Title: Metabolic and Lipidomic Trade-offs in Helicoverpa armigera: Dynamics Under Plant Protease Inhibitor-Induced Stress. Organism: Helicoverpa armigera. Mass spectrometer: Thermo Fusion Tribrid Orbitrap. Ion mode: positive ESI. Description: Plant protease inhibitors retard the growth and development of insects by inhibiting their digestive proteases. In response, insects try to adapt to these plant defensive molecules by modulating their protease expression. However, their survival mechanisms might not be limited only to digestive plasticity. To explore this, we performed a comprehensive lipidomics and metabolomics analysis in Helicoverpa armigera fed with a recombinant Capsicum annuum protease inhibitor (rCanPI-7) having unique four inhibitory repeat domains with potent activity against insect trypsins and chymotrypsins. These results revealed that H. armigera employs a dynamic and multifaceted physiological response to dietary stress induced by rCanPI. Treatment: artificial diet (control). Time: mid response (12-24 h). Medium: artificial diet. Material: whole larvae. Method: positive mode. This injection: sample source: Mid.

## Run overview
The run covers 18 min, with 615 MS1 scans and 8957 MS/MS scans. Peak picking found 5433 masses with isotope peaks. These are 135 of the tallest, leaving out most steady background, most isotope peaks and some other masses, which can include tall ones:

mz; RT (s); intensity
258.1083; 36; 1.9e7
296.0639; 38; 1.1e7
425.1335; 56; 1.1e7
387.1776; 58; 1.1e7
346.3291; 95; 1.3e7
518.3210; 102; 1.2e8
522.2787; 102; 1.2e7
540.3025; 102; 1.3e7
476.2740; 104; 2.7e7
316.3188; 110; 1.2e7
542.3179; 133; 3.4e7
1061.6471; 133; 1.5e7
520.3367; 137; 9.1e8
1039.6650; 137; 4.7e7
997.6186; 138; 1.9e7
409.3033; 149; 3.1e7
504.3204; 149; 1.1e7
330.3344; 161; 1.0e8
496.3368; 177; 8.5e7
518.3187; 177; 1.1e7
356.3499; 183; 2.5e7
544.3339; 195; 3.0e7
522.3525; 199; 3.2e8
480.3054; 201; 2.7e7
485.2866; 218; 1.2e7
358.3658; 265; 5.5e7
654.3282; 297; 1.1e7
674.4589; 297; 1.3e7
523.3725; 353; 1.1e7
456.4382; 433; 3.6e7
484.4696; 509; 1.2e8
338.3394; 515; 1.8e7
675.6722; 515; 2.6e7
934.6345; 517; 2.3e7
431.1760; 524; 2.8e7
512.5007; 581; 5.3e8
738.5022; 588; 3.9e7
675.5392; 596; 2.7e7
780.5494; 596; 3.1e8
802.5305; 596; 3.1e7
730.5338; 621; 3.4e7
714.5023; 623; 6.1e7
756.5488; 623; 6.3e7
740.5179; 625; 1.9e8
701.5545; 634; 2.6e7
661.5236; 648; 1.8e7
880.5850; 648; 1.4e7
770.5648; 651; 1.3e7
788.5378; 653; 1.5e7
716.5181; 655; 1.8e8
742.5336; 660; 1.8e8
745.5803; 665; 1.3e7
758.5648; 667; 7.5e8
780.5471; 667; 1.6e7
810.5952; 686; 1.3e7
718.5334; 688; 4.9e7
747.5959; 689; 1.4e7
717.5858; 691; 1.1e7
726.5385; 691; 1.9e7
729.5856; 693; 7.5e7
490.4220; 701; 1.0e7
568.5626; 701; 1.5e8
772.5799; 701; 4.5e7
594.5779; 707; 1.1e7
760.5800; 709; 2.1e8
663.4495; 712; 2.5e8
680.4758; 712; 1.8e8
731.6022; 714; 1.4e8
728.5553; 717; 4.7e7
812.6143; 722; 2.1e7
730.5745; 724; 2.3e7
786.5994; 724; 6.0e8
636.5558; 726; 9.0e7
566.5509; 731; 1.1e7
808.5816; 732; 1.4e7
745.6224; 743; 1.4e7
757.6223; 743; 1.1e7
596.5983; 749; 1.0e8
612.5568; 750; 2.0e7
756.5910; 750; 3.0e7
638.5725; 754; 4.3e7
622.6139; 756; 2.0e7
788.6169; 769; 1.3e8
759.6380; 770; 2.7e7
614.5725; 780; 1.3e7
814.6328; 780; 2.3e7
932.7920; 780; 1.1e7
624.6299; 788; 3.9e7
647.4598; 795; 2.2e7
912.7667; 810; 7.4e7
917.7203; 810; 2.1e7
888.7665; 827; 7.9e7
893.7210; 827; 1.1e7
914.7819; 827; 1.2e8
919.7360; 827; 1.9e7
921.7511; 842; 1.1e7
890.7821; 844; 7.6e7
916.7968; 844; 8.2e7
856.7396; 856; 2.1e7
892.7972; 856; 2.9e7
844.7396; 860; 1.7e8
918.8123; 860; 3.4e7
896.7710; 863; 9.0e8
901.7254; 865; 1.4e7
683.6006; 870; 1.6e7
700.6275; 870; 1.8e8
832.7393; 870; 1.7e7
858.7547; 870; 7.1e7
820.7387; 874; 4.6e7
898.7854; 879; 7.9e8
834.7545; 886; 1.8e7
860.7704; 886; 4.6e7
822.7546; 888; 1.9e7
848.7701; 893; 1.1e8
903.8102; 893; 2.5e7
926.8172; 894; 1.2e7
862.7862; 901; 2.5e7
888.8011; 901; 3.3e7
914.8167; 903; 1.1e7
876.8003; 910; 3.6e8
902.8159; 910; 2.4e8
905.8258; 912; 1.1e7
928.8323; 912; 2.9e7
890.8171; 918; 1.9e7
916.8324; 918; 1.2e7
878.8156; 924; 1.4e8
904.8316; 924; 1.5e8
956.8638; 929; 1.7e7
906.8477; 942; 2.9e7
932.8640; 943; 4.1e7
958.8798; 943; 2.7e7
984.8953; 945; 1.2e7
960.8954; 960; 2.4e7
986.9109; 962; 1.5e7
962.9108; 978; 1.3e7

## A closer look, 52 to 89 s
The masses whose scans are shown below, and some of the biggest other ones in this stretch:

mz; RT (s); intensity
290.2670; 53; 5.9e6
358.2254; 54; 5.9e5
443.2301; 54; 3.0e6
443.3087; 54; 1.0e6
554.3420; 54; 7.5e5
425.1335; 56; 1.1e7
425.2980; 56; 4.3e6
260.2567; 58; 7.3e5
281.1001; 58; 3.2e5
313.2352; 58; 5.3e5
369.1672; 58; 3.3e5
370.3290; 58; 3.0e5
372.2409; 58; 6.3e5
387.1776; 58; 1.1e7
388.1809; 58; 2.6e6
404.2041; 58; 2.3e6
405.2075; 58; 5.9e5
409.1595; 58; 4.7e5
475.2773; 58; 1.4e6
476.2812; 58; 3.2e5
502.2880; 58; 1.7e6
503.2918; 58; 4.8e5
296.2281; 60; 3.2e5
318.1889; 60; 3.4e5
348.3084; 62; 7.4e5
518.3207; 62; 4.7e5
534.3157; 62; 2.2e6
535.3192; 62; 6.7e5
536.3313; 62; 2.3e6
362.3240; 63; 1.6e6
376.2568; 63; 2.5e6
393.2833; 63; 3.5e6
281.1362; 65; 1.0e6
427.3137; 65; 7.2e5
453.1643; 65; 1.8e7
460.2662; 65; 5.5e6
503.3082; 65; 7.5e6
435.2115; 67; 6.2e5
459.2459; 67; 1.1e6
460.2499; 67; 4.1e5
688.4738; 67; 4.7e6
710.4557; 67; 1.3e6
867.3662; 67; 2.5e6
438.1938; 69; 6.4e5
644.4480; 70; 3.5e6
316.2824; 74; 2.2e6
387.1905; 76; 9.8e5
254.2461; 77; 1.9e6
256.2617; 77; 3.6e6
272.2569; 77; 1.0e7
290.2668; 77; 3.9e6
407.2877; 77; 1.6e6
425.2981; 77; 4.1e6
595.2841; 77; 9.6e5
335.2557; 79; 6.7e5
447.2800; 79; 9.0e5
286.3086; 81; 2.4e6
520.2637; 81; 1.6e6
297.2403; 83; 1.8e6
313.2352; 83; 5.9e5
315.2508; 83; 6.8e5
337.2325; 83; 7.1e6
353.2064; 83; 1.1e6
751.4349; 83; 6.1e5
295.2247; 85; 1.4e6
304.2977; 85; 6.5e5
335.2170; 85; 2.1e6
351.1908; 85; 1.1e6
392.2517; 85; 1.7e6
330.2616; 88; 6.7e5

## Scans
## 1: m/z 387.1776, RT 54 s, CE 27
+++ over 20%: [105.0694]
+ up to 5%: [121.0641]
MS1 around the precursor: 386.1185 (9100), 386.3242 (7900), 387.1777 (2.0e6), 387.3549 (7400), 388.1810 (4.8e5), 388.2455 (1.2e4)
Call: [M+H]+ of C22H26O6; best candidate, uncertain: Cc1ccc(C2OC3COC(c4ccc(C)cc4)OC3C(C(O)CO)O2)cc1. Confidence 0.66.
Peak formulas, by exact mass: 105.0694 = C8H9+ | 121.0641 = C8H9O+
Chance of each structure for C22H26O6 [M+H]+: Cc1ccc(C2OC3COC(c4ccc(C)cc4)OC3C(C(O)CO)O2)cc1, p=66% | Cc1ccccc1C1OC2COC(c3ccccc3C)OC2C(C(O)CO)O1, p=3% | other, p=31%

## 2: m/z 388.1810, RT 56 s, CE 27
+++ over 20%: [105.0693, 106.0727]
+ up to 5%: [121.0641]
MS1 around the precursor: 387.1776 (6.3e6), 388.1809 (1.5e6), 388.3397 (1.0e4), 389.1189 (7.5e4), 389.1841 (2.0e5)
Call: [M+H]+ of C22H26O6; best candidate, uncertain: Cc1ccc(C2OC3COC(c4ccc(C)cc4)OC3C(C(O)CO)O2)cc1. What was isolated is the M+1 isotope of that ion. Confidence 0.59.

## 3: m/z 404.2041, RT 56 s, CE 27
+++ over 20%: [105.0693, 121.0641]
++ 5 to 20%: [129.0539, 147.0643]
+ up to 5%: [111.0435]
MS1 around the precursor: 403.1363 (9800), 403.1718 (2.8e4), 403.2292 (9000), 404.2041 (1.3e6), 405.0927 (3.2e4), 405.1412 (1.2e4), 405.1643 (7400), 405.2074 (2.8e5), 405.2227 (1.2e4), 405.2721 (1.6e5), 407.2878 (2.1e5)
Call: Elutes with scan 1, and together they fit one molecule, C22H26O6, as [M+H]+ there and [M+NH4]+ here. That would make the ion C22H30NO6+.
Peak formulas, by exact mass: 105.0693 = C8H9+ | 121.0641 = C8H9O+ | 129.0539 = C6H9O3+ | 147.0643 = C6H11O4+
Chance of each structure for C22H26O6 [M+NH4]+: Cc1ccc(C2OC3COC(c4ccc(C)cc4)OC3C(C(O)CO)O2)cc1, p=47% | Cc1ccc(C2OCC(C(O)C(O)C3COC(c4ccc(C)cc4)O3)O2)cc1, p=9% | Cc1ccccc1C1OC2COC(c3ccccc3C)OC2C(C(O)CO)O1, p=4% | Cc1ccc(C2OCC(C3OC(c4ccc(C)cc4)OC3C(O)CO)O2)cc1, p=3% | other, p=37%

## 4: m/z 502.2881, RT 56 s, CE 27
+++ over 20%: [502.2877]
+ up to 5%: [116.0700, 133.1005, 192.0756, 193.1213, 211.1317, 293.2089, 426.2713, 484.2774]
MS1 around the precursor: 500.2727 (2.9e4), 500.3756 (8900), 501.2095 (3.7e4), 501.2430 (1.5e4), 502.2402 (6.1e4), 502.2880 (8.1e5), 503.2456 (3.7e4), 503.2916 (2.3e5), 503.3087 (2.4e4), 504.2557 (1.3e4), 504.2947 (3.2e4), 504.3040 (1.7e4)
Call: Losses from the precursor: H2O to 484.2774. Fragments with one fitting formula: 116.0700 C5H10NO2+. Formula candidates: C25H45NO7P+, score 0.33; C27H40N3O6+, score 0.10. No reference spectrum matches.

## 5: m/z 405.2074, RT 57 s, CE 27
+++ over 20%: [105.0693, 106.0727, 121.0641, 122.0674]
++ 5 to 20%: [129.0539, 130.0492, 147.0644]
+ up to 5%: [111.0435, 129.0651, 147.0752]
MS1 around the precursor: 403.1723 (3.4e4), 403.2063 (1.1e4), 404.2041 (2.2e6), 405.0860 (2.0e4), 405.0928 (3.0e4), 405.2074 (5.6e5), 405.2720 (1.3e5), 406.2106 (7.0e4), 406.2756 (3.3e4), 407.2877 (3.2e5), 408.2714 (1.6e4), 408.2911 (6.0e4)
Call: Ion formula probably C21H34KO5+. Another ion of the same compound would help confirm this. Confidence 0.53.
Peak formulas, by exact mass: 105.0693 = C8H9+ | 111.0435 = C6H7O2+ | 121.0641 = C8H9O+ | 129.0539 = C6H9O3+ | 147.0644 = C6H11O4+

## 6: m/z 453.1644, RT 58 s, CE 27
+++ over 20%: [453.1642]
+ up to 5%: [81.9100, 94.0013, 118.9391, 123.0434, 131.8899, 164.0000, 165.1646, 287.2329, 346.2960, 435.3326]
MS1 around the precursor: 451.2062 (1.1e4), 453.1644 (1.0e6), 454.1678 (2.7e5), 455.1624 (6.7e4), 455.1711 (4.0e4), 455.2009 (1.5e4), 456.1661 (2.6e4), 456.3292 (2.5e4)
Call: Ion formula probably C24H30KO6+. Another ion of the same compound would help confirm this.

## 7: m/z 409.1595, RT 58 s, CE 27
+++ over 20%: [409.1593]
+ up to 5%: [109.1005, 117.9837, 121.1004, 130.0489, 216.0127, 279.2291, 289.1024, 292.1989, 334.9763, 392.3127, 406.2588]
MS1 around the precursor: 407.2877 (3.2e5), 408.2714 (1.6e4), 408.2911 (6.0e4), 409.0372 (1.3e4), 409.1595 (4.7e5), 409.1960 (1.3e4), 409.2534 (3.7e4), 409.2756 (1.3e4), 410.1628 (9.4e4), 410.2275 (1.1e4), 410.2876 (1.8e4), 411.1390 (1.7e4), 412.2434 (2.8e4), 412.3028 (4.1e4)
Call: Appears at about the same time as scan 1, and the two masses fit one molecule, C22H26O6, as [M+H]+ there and [M+Na]+ here. The ion is then C22H26NaO6+.

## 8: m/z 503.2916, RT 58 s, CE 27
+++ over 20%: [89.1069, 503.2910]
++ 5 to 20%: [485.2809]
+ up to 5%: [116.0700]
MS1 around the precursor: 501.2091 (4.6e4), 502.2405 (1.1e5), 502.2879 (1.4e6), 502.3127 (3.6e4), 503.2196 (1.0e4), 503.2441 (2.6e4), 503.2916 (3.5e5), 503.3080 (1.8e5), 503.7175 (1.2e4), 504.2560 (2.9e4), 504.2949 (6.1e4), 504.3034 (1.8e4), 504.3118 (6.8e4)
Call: Losses from the precursor: H2O to 485.2809. Fragments with one fitting formula: 89.1069 C4H13N2+. Formula candidates: C31H39N2O4+, score 0.13; C28H43N2O4S+, score 0.12. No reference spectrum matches.

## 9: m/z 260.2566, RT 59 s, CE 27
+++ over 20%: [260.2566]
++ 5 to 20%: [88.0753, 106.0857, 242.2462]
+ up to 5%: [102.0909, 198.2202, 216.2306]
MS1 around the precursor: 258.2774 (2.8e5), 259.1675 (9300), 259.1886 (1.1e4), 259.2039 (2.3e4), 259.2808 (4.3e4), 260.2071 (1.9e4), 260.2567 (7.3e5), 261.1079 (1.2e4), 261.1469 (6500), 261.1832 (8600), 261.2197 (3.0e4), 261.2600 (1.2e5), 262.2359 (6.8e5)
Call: Likely formula C15H33NO2 ([M+H]+, ion C15H34NO2+). Confidence 0.77.
Peak formulas, by exact mass: 88.0753 = C4H10NO+ loss of C11H24O | 102.0909 = C5H12NO+ loss of C10H22O | 106.0857 = C4H12NO2+ loss of C11H22 | 198.2202 = C13H28N+ loss of C2H6O2 | 216.2306 = C13H30NO+ loss of C2H4O | 242.2462 = C15H32NO+ loss of H2O | 260.2566 = precursor
Chance of each structure: Pentadecanoic acid, CCCCCCCCCCCCCCC(=O)O as [M+NH4]+, p=11% | 2-[2-hydroxyethyl(undecyl)amino]ethanol, CCCCCCCCCCCN(CCO)CCO as [M+H]+ (in silico), p=8% | other, p=81%

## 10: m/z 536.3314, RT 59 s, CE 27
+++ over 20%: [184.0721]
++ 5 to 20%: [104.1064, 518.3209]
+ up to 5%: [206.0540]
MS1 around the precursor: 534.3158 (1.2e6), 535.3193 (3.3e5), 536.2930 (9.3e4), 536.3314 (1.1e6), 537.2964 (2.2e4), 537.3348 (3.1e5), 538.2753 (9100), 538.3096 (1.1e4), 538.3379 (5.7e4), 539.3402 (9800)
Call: A weak lead: LPC 18:2;O, C26H50NO8P, [M+H]+. Confidence 0.92.
Peak formulas, by exact mass: 104.1064 = C5H14NO+ | 184.0721 = C5H15NO4P+ | 518.3209 = C26H49NO7P+ loss of H2O

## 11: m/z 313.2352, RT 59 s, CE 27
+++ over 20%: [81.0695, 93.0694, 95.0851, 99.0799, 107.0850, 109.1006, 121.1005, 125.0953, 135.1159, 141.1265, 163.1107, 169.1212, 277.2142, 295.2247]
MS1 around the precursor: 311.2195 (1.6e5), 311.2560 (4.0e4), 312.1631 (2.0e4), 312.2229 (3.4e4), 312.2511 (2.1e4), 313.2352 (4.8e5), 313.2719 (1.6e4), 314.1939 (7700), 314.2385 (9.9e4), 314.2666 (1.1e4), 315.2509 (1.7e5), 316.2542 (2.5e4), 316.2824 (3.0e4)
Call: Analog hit: FA 18:2;O3 | [M+H-H2O]+ | delta +2.0157 | +H2. Ion formula C18H33O4+. The scaffold is a hypothesis.
Peak formulas, by exact mass: 81.0695 = C6H9+ | 93.0694 = C7H9+ | 95.0851 = C7H11+ | 99.0799 = C6H11O+ | 107.0850 = C8H11+ | 109.1006 = C8H13+ | 121.1005 = C9H13+ loss of C9H20O4 | 125.0953 = C8H13O+ loss of C10H20O3 | 135.1159 = C10H15+ loss of C8H18O4 | 163.1107 = C11H15O+ | 277.2142 = C18H29O2+ loss of 2 H2O | 295.2247 = C18H31O3+ loss of H2O

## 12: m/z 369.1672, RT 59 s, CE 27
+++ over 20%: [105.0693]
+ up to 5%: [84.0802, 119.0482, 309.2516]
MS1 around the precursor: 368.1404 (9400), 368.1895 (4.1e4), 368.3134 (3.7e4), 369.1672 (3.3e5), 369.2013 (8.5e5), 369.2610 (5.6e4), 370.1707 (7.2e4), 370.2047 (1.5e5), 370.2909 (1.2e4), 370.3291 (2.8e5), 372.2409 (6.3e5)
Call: The ion is C22H25O5+. Confidence 0.94.
Peak formulas, by exact mass: 105.0693 = C8H9+ | 119.0482 = C8H7O+

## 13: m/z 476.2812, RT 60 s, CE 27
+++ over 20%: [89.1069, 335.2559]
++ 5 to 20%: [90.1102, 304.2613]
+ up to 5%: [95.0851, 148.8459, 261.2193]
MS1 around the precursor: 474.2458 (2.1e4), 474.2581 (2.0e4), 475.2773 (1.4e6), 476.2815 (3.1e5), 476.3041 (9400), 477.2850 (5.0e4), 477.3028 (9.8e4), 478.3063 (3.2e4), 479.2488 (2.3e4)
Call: The ion is C23H43NO7P+. This scan alone may not settle the call. Some main peaks are unassigned, so the spectrum may be mixed.

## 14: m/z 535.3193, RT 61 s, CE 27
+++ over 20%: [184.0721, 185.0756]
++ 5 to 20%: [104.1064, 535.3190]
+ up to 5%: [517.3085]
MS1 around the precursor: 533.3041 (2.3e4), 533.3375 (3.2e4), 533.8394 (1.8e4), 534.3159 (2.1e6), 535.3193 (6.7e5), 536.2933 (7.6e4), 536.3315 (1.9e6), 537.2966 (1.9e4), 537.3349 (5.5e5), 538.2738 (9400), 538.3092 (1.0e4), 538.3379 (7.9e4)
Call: A weak lead: PC 18:2, C26H48NO8P, [M+H]+. What was isolated is the M+1 isotope of that ion. Confidence 0.56.

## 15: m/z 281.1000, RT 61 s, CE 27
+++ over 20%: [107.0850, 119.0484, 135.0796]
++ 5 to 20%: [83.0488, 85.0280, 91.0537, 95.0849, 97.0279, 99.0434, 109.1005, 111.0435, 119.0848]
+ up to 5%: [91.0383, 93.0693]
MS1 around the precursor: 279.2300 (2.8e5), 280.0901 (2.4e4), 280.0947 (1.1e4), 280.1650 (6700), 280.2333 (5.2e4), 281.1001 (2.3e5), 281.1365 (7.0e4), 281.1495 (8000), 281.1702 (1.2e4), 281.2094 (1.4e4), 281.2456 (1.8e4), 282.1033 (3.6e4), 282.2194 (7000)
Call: The ion is C14H17O6+. Confidence 0.99.
Peak formulas, by exact mass: 83.0488 = C5H7O+ loss of C9H10O5 | 85.0280 = C4H5O2+ loss of C10H12O4 | 91.0383 = C3H7O3+ loss of C11H10O3 | 91.0537 = C7H7+ loss of C7H10O6 | 93.0693 = C7H9+ loss of C7H8O6 | 95.0849 = C7H11+ loss of C7H6O6 | 97.0279 = C5H5O2+ loss of C9H12O4 | 99.0434 = C5H7O2+ loss of C9H10O4 | 107.0850 = C8H11+ loss of C6H6O6 | 109.1005 = C8H13+ loss of C6H4O6 | 111.0435 = C6H7O2+ loss of C8H10O4 | 119.0484 = C8H7O+ loss of C6H10O5 | 119.0848 = C9H11+ loss of C5H6O6 | 135.0796 = C9H11O+ loss of C5H6O5

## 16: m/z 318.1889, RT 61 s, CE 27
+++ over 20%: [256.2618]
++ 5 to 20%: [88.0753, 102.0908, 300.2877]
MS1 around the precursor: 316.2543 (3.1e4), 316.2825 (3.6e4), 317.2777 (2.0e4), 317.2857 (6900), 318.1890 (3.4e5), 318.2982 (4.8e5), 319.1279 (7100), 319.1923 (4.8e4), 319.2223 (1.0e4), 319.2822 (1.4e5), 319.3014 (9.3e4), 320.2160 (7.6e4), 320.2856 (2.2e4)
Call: Ion formula probably C15H28NO6+. The call may need more than this one scan. The spectrum may be mixed.

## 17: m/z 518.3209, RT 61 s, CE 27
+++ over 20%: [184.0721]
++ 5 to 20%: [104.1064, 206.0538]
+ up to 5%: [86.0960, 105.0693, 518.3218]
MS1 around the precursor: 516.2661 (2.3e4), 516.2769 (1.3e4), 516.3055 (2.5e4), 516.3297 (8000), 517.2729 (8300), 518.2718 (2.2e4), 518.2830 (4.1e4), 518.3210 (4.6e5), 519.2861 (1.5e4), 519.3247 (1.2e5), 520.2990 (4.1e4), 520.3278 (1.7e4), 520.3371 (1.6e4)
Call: Comes out with scan 10, and together they fit one molecule, C26H50NO8P, as [M+H]+ there and [M+H-H2O]+ here. From this scan alone: Lipid: LPC 18:3 (C26H48NO7P, [M+H]+).
Peak formulas, by exact mass: 104.1064 = C5H14NO+ | 184.0721 = C5H15NO4P+ | 518.3218 = precursor

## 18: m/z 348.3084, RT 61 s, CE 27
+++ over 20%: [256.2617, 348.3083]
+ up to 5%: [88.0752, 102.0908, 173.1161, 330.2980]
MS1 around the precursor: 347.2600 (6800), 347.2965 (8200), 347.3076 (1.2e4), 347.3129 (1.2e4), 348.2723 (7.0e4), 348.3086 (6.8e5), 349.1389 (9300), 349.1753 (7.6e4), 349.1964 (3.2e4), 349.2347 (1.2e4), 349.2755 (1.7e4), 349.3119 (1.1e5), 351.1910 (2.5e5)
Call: Ion formula probably C19H42NO4+. Confidence 0.67.
Peak formulas, by exact mass: 256.2617 = C16H34NO+ loss of C3H8O3 | 330.2980 = C19H40NO3+ loss of H2O | 348.3083 = precursor

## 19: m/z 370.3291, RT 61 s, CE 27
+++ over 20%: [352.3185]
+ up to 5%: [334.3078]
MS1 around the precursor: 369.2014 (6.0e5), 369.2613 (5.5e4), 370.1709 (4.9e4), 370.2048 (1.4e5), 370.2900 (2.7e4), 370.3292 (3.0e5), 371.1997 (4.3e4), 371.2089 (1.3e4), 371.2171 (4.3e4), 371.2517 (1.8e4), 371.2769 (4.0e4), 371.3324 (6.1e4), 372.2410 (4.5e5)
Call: The ion is C22H44NO3+. Confidence 0.99.
Peak formulas, by exact mass: 352.3185 = C22H42NO2+ loss of H2O

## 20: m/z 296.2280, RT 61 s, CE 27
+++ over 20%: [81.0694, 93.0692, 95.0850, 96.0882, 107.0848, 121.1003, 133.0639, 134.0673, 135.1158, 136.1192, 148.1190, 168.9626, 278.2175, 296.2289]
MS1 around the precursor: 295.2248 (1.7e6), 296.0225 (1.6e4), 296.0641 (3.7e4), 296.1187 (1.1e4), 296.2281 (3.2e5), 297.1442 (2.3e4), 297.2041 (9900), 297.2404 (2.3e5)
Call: The ion is C18H31O3+. What was isolated is the M+1 isotope of that ion.

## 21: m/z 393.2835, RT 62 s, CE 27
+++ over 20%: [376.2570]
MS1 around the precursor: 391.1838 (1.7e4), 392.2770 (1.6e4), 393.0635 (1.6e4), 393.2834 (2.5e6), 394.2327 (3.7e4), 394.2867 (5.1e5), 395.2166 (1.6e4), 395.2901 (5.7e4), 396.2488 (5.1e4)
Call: [M+NH4]+ of C21H33N3O3; best candidate, uncertain: CC(C)(C)C(=O)Nc1cc(NC(=O)C(C)(C)C)cc(NC(=O)C(C)(C)C)c1. Another ion of the same compound would help confirm this. Confidence 0.59.
Peak formulas, by exact mass: 376.2570 = C21H34N3O3+ loss of NH3

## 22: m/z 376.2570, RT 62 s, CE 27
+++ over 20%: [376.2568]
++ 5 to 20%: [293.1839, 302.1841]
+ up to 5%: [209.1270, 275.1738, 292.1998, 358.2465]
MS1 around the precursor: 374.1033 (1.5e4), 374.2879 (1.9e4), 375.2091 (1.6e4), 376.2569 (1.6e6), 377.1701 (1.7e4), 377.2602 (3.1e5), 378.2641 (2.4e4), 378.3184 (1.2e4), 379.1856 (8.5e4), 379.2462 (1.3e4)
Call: Elutes with scan 21, and together they fit one molecule, C21H33N3O3, as [M+NH4]+ there and [M+H]+ here. [M+H]+ of C21H33N3O3, probably CC(C)(C)C(=O)Nc1cc(NC(=O)C(C)(C)C)cc(NC(=O)C(C)(C)C)c1. Confidence 0.76. Class: Benzene and substituted derivatives.
Peak formulas, by exact mass: 209.1270 = C11H17N2O2+ loss of C10H17NO | 275.1738 = C16H23N2O2+ loss of C5H11NO | 292.1998 = C16H26N3O2+ loss of C5H8O | 293.1839 = C16H25N2O3+ loss of C5H9N | 302.1841 = C17H24N3O2+ loss of C4H10O | 358.2465 = C21H32N3O2+ loss of H2O | 376.2568 = precursor
Chance of each structure for C21H33N3O3 [M+H]+: CC(C)(C)C(=O)Nc1cc(NC(=O)C(C)(C)C)cc(NC(=O)C(C)(C)C)c1, p=76% | other, p=24%

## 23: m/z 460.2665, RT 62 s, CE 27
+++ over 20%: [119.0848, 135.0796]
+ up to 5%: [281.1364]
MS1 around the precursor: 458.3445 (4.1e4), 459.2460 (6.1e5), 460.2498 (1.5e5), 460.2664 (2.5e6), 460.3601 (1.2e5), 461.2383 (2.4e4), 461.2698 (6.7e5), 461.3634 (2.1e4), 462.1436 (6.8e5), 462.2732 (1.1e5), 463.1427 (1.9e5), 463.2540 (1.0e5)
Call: Formula candidates: C26H38NO6+, score 0.36. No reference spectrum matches.

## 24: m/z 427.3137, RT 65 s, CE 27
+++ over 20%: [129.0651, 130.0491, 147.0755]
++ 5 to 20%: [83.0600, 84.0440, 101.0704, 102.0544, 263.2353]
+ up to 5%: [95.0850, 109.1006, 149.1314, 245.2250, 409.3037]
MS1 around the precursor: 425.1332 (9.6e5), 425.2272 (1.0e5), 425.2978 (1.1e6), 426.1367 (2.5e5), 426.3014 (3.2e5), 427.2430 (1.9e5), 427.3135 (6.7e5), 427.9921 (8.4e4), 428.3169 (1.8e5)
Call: Likely formula C23H42N2O5 ([M+H]+, ion C23H43N2O5+). Confidence 0.95. Class: Carboxylic acids and derivatives.
Peak formulas, by exact mass: 83.0600 = C4H7N2+ | 84.0440 = C4H6NO+ | 101.0704 = C4H9N2O+ | 102.0544 = C4H8NO2+ | 129.0651 = C5H9N2O2+ | 130.0491 = C5H8NO3+ | 147.0755 = C5H11N2O3+ | 263.2353 = C18H31O+ loss of C5H12N2O4 | 409.3037 = C23H41N2O4+ loss of H2O

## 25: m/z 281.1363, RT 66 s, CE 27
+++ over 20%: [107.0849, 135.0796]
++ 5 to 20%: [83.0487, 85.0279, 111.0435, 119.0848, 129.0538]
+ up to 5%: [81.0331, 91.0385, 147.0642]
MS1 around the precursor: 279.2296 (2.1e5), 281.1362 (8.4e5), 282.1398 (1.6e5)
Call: The ion is C15H21O5+. Confidence 0.99.
Peak formulas, by exact mass: 83.0487 = C5H7O+ loss of C10H14O4 | 85.0279 = C4H5O2+ loss of C11H16O3 | 91.0385 = C3H7O3+ loss of C12H14O2 | 107.0849 = C8H11+ loss of C7H10O5 | 111.0435 = C6H7O2+ loss of C9H14O3 | 119.0848 = C9H11+ loss of C6H10O5 | 129.0538 = C6H9O3+ loss of C9H12O2 | 135.0796 = C9H11O+ loss of C6H10O4
Chance of each structure for C15H22O6 [M+H-H2O]+: Cc1ccc(C2OC(CO)C(O)C(C(O)CO)O2)cc1C, p=9% | Cc1ccc(C2OCC(O)C(C(O)C(O)CO)O2)c(C)c1, p=5% | other, p=86%

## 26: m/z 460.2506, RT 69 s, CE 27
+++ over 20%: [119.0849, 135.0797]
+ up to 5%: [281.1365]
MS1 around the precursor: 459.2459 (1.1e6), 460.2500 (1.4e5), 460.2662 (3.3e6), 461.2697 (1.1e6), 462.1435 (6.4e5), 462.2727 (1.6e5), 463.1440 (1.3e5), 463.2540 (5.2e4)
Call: Formula candidates: C29H34NO4+, score 0.14. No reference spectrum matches. The spectrum may be mixed.

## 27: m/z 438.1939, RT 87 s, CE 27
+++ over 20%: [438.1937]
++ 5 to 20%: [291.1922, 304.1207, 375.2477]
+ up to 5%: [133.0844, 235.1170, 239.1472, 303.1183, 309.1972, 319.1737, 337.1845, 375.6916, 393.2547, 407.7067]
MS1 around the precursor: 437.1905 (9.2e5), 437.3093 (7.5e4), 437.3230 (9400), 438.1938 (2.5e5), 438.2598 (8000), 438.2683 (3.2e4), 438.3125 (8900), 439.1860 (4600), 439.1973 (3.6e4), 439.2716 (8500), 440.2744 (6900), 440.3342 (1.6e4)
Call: Losses from the precursor: C8H13NO5 to 235.1170. No confident formula. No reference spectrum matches.

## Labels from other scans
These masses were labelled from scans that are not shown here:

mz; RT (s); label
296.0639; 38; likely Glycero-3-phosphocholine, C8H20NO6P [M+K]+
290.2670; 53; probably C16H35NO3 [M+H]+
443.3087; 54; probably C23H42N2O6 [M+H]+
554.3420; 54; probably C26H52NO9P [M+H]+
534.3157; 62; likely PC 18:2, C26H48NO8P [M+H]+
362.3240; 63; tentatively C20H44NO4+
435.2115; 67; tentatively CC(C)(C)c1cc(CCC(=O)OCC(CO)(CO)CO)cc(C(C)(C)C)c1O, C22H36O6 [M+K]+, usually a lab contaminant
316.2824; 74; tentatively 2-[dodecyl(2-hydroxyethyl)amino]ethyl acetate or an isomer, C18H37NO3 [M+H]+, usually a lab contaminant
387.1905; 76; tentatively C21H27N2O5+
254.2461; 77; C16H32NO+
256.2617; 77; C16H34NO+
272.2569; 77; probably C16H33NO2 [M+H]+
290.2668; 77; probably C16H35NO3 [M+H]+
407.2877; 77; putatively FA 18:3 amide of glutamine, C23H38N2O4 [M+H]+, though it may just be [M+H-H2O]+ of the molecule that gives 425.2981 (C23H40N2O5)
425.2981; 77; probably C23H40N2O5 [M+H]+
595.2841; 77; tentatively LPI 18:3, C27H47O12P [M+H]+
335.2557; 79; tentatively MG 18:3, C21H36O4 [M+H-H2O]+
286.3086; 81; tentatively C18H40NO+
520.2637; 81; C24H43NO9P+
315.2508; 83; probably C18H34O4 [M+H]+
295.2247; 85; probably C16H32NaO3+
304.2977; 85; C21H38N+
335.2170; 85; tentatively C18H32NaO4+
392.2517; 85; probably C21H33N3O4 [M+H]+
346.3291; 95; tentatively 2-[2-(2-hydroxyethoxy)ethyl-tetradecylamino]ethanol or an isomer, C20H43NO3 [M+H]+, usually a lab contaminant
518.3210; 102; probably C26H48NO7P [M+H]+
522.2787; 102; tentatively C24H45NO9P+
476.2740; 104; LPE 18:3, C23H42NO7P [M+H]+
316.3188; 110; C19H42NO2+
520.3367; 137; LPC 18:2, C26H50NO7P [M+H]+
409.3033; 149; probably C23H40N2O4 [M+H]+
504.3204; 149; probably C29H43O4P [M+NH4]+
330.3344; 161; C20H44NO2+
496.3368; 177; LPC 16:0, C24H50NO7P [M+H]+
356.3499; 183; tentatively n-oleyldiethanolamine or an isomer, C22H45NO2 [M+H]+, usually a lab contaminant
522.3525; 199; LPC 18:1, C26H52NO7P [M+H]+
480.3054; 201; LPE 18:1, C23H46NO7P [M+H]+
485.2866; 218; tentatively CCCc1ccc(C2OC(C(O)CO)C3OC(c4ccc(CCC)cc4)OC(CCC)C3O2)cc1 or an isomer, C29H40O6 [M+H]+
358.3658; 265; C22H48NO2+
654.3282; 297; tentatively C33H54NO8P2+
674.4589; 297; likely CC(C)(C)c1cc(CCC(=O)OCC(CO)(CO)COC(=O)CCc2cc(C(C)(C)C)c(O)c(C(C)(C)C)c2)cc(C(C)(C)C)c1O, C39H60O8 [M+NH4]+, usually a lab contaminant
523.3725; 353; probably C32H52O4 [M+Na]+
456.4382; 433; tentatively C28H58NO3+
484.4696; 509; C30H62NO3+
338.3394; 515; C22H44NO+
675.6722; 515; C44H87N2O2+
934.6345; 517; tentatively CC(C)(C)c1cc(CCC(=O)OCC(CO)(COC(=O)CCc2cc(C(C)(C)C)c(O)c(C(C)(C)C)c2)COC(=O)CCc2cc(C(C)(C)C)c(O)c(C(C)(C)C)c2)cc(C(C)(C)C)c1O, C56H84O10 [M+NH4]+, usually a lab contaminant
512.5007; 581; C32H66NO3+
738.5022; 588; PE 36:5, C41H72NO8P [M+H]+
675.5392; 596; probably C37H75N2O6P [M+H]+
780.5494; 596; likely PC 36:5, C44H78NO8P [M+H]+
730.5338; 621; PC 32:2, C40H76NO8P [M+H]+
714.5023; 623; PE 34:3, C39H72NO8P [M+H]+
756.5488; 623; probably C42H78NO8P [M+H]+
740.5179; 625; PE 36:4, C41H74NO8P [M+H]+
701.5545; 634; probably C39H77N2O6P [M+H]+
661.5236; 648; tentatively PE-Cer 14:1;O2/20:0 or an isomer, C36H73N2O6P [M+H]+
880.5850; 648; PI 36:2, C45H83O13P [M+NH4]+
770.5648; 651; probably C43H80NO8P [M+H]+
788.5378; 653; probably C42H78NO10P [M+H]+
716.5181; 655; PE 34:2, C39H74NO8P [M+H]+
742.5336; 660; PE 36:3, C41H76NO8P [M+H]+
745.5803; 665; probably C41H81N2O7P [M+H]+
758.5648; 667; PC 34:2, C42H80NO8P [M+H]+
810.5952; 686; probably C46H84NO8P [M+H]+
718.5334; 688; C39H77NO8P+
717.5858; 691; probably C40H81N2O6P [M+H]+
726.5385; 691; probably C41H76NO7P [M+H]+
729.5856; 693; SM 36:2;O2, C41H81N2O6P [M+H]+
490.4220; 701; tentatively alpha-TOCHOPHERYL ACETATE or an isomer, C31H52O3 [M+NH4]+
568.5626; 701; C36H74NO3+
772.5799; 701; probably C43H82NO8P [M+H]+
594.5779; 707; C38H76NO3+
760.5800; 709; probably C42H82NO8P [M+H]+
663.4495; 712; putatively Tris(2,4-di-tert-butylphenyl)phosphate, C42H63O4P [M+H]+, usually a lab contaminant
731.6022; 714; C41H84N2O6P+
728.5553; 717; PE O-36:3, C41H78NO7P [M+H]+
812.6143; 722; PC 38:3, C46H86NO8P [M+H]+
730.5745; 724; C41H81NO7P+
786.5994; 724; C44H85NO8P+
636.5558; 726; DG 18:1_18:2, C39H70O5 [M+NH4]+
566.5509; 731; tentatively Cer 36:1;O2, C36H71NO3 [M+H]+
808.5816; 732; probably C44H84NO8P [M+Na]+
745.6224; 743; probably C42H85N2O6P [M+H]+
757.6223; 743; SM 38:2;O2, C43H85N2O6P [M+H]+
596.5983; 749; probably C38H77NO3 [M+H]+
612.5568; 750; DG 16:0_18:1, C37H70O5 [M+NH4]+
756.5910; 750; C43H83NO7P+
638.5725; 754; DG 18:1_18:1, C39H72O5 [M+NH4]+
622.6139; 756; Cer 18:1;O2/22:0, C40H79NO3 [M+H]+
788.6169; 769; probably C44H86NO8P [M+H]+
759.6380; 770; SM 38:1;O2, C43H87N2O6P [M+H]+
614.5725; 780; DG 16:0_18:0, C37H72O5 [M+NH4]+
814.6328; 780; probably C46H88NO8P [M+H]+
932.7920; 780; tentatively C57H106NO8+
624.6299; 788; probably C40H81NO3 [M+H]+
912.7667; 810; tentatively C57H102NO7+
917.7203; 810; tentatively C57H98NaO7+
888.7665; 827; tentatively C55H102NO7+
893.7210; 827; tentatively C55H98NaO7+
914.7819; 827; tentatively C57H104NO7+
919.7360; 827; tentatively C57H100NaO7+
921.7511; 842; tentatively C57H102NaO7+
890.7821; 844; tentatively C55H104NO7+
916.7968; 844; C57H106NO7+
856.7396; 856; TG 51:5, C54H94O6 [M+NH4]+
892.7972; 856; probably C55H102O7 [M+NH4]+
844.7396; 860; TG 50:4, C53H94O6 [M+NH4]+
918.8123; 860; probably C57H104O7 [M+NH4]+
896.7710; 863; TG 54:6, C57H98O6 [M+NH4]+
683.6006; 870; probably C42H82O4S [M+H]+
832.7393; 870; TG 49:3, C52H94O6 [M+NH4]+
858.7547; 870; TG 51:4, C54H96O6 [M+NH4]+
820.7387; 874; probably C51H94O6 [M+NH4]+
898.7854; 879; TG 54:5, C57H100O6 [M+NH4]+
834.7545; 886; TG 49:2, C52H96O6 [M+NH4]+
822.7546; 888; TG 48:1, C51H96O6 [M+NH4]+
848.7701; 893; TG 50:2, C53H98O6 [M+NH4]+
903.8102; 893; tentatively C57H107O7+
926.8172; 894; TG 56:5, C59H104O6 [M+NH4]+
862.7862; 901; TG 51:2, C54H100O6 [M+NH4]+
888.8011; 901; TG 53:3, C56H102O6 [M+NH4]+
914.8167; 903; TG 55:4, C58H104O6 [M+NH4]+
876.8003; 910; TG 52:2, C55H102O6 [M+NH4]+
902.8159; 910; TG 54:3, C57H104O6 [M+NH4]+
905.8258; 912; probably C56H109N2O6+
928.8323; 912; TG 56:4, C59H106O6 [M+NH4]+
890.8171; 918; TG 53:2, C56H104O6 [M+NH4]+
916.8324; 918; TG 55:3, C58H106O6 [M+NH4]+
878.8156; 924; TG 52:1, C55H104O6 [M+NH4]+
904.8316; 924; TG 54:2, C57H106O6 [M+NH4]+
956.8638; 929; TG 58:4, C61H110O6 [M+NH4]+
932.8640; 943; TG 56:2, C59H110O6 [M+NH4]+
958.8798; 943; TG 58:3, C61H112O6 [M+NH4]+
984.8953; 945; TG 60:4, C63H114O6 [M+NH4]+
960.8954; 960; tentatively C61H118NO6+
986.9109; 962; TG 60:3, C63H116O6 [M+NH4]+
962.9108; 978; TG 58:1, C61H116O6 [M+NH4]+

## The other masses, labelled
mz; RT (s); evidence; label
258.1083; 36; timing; probably [M+H]+ of the molecule that gives 296.0639 (likely Glycero-3-phosphocholine)
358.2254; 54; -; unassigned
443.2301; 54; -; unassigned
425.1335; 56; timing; probably [M+K]+ of the molecule that gives 387.1776 (C22H26O6)
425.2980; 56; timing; probably [M+H-H2O]+ of the molecule that gives 443.3087 (C23H42N2O6)
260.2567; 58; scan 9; probably C15H33NO2 [M+H]+
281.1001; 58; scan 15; C14H17O6+
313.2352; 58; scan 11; C18H33O4+
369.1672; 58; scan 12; C22H25O5+
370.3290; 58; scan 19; C22H44NO3+
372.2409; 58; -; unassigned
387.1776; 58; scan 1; tentatively Cc1ccc(C2OC3COC(c4ccc(C)cc4)OC3C(C(O)CO)O2)cc1, C22H26O6 [M+H]+
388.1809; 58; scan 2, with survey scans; probably an isotope peak of 387.1776
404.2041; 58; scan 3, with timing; probably [M+NH4]+ of the molecule that gives 387.1776 (C22H26O6)
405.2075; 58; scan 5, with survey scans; probably an isotope peak of 404.2041, and not the ion that its scan alone suggests
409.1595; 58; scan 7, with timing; probably [M+Na]+ of the molecule that gives 387.1776 (C22H26O6)
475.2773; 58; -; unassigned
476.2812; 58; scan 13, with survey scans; probably an isotope peak of 475.2773, and not the ion that its scan alone suggests
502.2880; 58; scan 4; unassigned
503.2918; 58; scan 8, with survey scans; probably an isotope peak of 502.2880
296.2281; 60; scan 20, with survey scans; probably an isotope peak of 295.2247
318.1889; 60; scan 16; tentatively C15H28NO6+ (the spectrum may be mixed)
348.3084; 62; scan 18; tentatively C19H42NO4+
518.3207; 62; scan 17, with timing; LPC 18:3, C26H48NO7P [M+H]+, though it may just be [M+H-H2O]+ of the molecule that gives 536.3313 (tentatively LPC 18:2;O)
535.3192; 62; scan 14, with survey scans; probably an isotope peak of 534.3157
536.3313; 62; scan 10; tentatively LPC 18:2;O, C26H50NO8P [M+H]+
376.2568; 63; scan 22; likely CC(C)(C)C(=O)Nc1cc(NC(=O)C(C)(C)C)cc(NC(=O)C(C)(C)C)c1, C21H33N3O3 [M+H]+, usually a lab contaminant
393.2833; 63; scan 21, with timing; probably [M+NH4]+ of the molecule that gives 376.2568 (C21H33N3O3), usually a lab contaminant
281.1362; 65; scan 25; C15H21O5+
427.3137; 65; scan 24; probably C23H42N2O5 [M+H]+
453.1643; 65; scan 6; tentatively C24H30KO6+
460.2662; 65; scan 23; unassigned
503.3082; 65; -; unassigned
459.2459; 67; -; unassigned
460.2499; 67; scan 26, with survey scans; probably an isotope peak of 459.2459
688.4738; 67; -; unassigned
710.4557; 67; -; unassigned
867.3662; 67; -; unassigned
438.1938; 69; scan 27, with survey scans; probably an isotope peak of 437.1904
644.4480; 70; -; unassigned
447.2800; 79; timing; probably [M+Na]+ of the molecule that gives 425.2981 (C23H40N2O5)
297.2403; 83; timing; probably [M+H-H2O]+ of the molecule that gives 315.2508 (C18H34O4)
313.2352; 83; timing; probably [M+H]+ of the molecule that gives 335.2170 (tentatively C18H32O4)
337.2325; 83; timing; probably [M+Na]+ of the molecule that gives 315.2508 (C18H34O4)
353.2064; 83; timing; probably [M+K]+ of the molecule that gives 315.2508 (C18H34O4)
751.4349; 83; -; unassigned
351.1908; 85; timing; probably [M+K]+ of the molecule that gives 335.2170 (tentatively C18H32O4)
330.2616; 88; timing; probably [M+NH4]+ of the molecule that gives 335.2170 (tentatively C18H32O4)
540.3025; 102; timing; probably [M+Na]+ of the molecule that gives 518.3210 (C26H48NO7P)
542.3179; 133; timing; probably [M+Na]+ of the molecule that gives 520.3367 (LPC 18:2)
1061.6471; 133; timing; probably [2M+Na]+ of the molecule that gives 520.3367 (LPC 18:2)
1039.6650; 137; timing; probably [2M+H]+ of the molecule that gives 520.3367 (LPC 18:2)
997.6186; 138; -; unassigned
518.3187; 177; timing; probably [M+Na]+ of the molecule that gives 496.3368 (LPC 16:0)
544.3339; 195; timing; probably [M+Na]+ of the molecule that gives 522.3525 (LPC 18:1)
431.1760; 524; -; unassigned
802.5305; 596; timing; probably [M+Na]+ of the molecule that gives 780.5494 (likely PC 36:5)
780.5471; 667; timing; probably [M+Na]+ of the molecule that gives 758.5648 (PC 34:2)
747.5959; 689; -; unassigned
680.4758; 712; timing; probably [M+NH4]+ of the molecule that gives 663.4495 (putatively Tris(2,4-di-tert-butylphenyl)phosphate), usually a lab contaminant
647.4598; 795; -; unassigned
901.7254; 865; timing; probably [M+Na]+ of the molecule that gives 896.7710 (TG 54:6)
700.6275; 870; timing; probably [M+NH4]+ of the molecule that gives 683.6006 (C42H82O4S)
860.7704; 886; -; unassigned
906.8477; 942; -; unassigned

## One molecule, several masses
- At 38 s, 2 masses probably come from one molecule, likely Glycero-3-phosphocholine (C8H20NO6P): 296.0639 [M+K]+ and 258.1083 [M+H]+.
- At 54 s, 2 masses probably come from one molecule, C23H42N2O6: 443.3087 [M+H]+ and 425.2980 [M+H-H2O]+.
- At 58 s, 4 masses probably come from one molecule, tentatively Cc1ccc(C2OC3COC(c4ccc(C)cc4)OC3C(C(O)CO)O2)cc1 (C22H26O6): 387.1776 [M+H]+, 409.1595 [M+Na]+, 404.2041 [M+NH4]+ and 425.1335 [M+K]+.
- At 63 s, 2 masses probably come from one molecule, likely CC(C)(C)C(=O)Nc1cc(NC(=O)C(C)(C)C)cc(NC(=O)C(C)(C)C)c1 (C21H33N3O3), usually a lab contaminant: 376.2568 [M+H]+ and 393.2833 [M+NH4]+.
- At 77 s, 2 masses probably come from one molecule, C23H40N2O5: 425.2981 [M+H]+ and 447.2800 [M+Na]+.
- At 83 s, 4 masses probably come from one molecule, C18H34O4: 315.2508 [M+H]+, 337.2325 [M+Na]+, 353.2064 [M+K]+ and 297.2403 [M+H-H2O]+.
- At 85 s, 4 masses probably come from one molecule, C18H32O4: 335.2170 [M+Na]+, 313.2352 [M+H]+, 330.2616 [M+NH4]+ and 351.1908 [M+K]+.
- At 102 s, 2 masses probably come from one molecule, C26H48NO7P: 518.3210 [M+H]+ and 540.3025 [M+Na]+.
- At 137 s, 4 masses probably come from one molecule, LPC 18:2 (C26H50NO7P): 520.3367 [M+H]+, 542.3179 [M+Na]+, 1039.6650 [2M+H]+ and 1061.6471 [2M+Na]+.
- At 177 s, 2 masses probably come from one molecule, LPC 16:0 (C24H50NO7P): 496.3368 [M+H]+ and 518.3187 [M+Na]+.
- At 199 s, 2 masses probably come from one molecule, LPC 18:1 (C26H52NO7P): 522.3525 [M+H]+ and 544.3339 [M+Na]+.
- At 596 s, 2 masses probably come from one molecule, likely PC 36:5 (C44H78NO8P): 780.5494 [M+H]+ and 802.5305 [M+Na]+.
- At 667 s, 2 masses probably come from one molecule, PC 34:2 (C42H80NO8P): 758.5648 [M+H]+ and 780.5471 [M+Na]+.
- At 712 s, 2 masses probably come from one molecule, putatively Tris(2,4-di-tert-butylphenyl)phosphate (C42H63O4P), usually a lab contaminant: 663.4495 [M+H]+ and 680.4758 [M+NH4]+.
- At 863 s, 2 masses probably come from one molecule, TG 54:6 (C57H98O6): 896.7710 [M+NH4]+ and 901.7254 [M+Na]+.
- At 870 s, 2 masses probably come from one molecule, C42H82O4S: 683.6006 [M+H]+ and 700.6275 [M+NH4]+.